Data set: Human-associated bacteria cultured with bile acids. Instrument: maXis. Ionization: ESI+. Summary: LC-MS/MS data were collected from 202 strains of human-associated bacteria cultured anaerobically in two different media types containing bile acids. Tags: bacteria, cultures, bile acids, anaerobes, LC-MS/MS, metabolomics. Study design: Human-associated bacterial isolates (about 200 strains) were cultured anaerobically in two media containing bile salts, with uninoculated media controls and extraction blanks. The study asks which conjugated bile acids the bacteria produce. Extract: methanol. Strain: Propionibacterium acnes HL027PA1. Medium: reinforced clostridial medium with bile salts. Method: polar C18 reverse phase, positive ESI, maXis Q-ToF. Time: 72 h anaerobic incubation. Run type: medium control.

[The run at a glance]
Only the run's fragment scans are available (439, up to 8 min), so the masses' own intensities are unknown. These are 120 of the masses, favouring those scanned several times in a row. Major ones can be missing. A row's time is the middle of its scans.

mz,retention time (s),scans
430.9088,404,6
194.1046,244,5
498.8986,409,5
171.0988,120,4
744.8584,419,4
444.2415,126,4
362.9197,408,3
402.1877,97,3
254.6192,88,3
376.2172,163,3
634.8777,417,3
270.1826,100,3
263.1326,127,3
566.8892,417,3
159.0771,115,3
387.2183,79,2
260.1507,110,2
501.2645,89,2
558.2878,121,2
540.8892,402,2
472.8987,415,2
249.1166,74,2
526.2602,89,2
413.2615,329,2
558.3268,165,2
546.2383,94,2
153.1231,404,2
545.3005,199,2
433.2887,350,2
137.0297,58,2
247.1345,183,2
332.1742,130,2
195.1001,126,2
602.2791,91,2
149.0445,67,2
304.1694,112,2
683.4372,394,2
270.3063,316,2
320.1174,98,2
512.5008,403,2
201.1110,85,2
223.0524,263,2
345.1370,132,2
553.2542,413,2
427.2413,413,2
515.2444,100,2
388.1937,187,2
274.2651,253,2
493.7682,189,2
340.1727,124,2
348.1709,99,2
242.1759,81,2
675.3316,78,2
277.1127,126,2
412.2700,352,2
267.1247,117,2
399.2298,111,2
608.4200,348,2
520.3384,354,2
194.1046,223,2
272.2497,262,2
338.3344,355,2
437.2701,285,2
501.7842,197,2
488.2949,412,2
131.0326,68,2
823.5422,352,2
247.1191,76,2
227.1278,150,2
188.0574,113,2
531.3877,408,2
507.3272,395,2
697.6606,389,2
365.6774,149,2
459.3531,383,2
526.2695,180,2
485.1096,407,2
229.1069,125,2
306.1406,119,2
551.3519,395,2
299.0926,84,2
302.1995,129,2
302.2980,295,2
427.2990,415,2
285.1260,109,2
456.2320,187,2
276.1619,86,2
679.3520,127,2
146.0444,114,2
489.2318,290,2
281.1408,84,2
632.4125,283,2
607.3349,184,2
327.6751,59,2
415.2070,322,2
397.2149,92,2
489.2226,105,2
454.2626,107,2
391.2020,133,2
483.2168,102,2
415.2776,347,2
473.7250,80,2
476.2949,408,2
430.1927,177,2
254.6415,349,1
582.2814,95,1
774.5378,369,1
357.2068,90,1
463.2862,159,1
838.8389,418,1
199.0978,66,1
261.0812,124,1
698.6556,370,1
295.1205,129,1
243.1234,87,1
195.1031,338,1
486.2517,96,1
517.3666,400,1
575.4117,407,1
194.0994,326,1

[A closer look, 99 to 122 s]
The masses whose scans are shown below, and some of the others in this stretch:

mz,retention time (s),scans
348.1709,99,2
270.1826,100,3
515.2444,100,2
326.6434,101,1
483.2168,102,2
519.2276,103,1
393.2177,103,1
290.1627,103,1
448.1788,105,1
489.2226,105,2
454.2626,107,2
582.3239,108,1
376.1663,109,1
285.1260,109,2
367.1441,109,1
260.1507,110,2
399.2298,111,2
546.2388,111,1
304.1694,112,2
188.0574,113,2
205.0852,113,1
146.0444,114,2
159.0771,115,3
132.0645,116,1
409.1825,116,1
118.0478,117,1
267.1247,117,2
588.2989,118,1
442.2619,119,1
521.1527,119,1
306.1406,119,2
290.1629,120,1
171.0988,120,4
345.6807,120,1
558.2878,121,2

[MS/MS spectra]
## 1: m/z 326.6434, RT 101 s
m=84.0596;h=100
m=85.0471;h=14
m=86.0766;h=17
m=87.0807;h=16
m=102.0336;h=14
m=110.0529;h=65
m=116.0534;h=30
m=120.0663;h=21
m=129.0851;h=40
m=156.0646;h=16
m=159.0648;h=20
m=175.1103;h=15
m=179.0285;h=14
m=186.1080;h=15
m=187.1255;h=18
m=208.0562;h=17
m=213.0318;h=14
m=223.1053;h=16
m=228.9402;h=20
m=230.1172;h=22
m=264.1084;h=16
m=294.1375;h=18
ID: Fragments with one fitting formula: 120.0663 C4H10NO3+, 102.0336 C7H4N+, 87.0807 C5H11O+. No confident formula. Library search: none.

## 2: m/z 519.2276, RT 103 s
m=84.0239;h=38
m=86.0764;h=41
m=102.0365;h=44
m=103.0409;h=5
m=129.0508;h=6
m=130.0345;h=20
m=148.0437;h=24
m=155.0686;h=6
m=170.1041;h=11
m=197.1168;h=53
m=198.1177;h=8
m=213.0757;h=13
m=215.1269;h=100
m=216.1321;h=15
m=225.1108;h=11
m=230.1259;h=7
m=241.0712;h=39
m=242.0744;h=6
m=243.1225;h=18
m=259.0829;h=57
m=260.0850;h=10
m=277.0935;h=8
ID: Ion C21H35N4O11+, likely [M+H]+ of C21H34N4O11; structure open. This scan alone may not settle the call. (p = 0.76).
Fragment ions: m/z 277.0935 C12H13N4O4+ | m/z 259.0829 C12H11N4O3+ | m/z 243.1225 C12H19O5+ | m/z 215.1269 C11H19O4+ | m/z 213.0757 C10H13O5+ | m/z 197.1168 C11H17O3+

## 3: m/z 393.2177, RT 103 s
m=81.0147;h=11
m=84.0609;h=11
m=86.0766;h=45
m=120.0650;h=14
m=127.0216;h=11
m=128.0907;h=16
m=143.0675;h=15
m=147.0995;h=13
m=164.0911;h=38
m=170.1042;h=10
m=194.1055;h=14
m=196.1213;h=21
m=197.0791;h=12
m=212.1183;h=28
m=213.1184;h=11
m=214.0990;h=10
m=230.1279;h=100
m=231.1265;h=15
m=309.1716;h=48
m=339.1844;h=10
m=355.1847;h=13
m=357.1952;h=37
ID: Precursor loses 2 H2O to 357.1952, 3 H2O to 339.1844. Fragments with one fitting formula: 120.0650 C4H10NO3+. No confident formula. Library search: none.

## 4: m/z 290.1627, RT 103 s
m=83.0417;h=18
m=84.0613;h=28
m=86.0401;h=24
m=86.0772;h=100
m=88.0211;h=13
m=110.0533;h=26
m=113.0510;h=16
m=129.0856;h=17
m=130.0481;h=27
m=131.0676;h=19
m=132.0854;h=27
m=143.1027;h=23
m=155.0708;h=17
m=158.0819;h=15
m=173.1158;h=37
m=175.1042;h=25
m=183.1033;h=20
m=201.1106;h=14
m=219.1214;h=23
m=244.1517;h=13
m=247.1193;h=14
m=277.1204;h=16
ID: No confident formula. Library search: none.

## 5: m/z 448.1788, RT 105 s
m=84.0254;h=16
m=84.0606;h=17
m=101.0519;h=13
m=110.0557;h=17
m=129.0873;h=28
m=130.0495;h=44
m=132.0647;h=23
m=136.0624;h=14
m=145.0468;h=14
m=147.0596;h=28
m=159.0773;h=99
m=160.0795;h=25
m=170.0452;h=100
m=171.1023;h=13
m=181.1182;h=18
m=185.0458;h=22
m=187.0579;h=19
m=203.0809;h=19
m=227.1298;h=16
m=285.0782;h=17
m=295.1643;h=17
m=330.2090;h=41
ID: Fragments with one fitting formula: 171.1023 C9H15O3+, 132.0647 C5H10NO3+, 130.0495 C5H8NO3+. No confident formula. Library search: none.

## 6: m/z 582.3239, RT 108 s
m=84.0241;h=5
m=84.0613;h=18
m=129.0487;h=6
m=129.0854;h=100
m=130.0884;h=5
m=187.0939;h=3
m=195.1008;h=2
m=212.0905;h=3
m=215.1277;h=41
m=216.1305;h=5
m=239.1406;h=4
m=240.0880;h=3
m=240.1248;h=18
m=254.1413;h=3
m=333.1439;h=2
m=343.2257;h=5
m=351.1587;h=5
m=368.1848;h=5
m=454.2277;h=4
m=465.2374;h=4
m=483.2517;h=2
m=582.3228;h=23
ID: Ion formula probably C26H44N7O8+. This scan alone may not settle the call. Some main peaks are unassigned, so the spectrum may be mixed.

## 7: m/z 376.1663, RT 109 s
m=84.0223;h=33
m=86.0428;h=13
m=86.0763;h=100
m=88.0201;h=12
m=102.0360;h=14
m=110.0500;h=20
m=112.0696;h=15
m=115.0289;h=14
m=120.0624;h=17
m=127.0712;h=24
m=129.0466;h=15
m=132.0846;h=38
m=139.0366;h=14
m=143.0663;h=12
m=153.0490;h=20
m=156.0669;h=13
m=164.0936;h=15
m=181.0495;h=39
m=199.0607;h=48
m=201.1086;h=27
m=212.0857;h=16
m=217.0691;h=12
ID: Ion formula probably C19H23FN3O4+. This scan alone may not settle the call.

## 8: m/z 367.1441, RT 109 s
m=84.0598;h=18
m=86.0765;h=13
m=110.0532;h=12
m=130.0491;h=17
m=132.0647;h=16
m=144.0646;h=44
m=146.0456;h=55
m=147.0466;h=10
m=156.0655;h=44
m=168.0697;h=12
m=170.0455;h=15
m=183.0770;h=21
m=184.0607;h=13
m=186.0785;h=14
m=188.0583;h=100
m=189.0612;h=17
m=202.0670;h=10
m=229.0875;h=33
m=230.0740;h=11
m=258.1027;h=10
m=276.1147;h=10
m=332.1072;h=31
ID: Precursor loses H2O + NH3 to 332.1072. Fragments with one fitting formula: 144.0646 C6H10NO3+, 132.0647 C5H10NO3+, 130.0491 C5H8NO3+. Tentative formulas, best first: C16H23N4O4S+ 0.09. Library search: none.

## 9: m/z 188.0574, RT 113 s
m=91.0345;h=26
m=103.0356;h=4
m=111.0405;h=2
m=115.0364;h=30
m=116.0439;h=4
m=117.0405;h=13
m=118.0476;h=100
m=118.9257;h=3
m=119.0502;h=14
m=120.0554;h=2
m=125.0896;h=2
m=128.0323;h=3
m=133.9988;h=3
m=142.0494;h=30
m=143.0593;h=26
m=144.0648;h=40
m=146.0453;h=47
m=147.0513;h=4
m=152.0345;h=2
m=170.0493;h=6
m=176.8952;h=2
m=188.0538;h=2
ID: No confident formula. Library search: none.

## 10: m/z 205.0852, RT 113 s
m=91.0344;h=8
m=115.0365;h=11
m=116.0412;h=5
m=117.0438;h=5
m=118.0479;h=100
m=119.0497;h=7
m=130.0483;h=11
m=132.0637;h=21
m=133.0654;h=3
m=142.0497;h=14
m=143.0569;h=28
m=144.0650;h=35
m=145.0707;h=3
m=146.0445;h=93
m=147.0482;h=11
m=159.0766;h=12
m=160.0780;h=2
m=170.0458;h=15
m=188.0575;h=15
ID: Precursor loses NH3 to 188.0575. No confident formula. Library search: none.

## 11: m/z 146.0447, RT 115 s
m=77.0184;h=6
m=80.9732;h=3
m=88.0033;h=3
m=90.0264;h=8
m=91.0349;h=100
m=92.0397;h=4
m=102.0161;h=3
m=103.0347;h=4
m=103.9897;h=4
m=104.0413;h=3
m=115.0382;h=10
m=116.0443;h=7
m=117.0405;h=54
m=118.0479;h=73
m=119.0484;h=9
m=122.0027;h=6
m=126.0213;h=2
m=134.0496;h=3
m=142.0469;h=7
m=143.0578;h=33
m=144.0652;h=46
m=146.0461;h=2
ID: Fragments with one fitting formula: 115.0382 C5H7O3+. No confident formula. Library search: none.

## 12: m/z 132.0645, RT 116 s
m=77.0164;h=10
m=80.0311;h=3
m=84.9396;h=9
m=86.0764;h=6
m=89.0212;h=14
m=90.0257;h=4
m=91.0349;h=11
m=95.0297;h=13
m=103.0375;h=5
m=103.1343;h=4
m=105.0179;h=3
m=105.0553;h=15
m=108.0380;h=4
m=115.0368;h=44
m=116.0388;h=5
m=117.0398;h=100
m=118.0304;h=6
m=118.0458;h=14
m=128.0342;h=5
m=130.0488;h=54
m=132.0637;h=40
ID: Precursor loses NH3 to 115.0368. Fragments with one fitting formula: 105.0553 C4H9O3+. No confident formula. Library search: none.

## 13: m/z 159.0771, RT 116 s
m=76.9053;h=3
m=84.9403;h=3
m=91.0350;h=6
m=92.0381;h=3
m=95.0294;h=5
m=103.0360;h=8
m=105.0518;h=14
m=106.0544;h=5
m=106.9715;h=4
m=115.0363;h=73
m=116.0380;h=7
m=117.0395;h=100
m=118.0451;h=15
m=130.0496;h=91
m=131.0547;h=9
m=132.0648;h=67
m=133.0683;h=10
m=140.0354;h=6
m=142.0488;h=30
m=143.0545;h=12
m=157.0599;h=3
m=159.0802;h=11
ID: Fragments with one fitting formula: 132.0648 C5H10NO3+, 130.0496 C5H8NO3+. No confident formula. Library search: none.

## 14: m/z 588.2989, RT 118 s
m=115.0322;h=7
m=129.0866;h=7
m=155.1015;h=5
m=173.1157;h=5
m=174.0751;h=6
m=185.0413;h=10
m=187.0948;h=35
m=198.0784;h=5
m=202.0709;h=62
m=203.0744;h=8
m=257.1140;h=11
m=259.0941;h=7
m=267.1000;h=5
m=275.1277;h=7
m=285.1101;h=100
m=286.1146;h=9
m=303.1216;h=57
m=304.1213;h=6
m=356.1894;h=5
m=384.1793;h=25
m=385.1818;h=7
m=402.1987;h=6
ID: Ion C24H42N7O10+, likely [M+H]+ of C24H41N7O10; structure open. (p = 0.89). Likely class: Carboxylic acids and derivatives. This scan alone may not settle the call.
Fragment ions: m/z 402.1987 C16H28N5O7+ | m/z 285.1101 C13H13N6O2+ | m/z 259.0941 C11H11N6O2+ | m/z 202.0709 C8H12NO5+

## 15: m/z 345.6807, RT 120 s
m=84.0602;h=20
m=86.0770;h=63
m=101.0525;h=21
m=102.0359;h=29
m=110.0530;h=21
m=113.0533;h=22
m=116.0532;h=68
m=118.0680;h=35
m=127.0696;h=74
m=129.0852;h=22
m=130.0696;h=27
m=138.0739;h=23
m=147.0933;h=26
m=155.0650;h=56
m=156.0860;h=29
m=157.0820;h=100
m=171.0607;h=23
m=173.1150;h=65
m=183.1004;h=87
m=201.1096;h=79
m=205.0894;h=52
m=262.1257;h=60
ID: No confident formula. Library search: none.

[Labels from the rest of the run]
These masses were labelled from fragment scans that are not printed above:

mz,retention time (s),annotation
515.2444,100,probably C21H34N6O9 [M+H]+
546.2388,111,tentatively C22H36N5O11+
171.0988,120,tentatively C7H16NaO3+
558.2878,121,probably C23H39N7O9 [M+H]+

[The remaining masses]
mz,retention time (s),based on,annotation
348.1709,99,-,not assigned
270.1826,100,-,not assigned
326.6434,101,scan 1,not assigned
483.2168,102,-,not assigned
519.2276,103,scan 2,probably C21H34N4O11 [M+H]+
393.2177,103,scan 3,not assigned
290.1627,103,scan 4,not assigned
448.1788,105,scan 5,not assigned
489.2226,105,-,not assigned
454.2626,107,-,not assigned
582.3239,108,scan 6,tentatively C26H44N7O8+ (the spectrum may be mixed)
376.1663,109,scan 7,tentatively C19H23FN3O4+
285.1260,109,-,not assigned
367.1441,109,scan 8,not assigned
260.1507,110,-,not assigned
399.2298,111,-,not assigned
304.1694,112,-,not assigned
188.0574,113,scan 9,not assigned
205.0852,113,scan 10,not assigned
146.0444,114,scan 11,not assigned
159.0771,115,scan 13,not assigned
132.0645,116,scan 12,not assigned
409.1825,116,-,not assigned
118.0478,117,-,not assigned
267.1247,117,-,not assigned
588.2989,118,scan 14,probably C24H41N7O10 [M+H]+
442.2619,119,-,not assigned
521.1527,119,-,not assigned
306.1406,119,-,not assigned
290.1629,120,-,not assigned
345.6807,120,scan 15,not assigned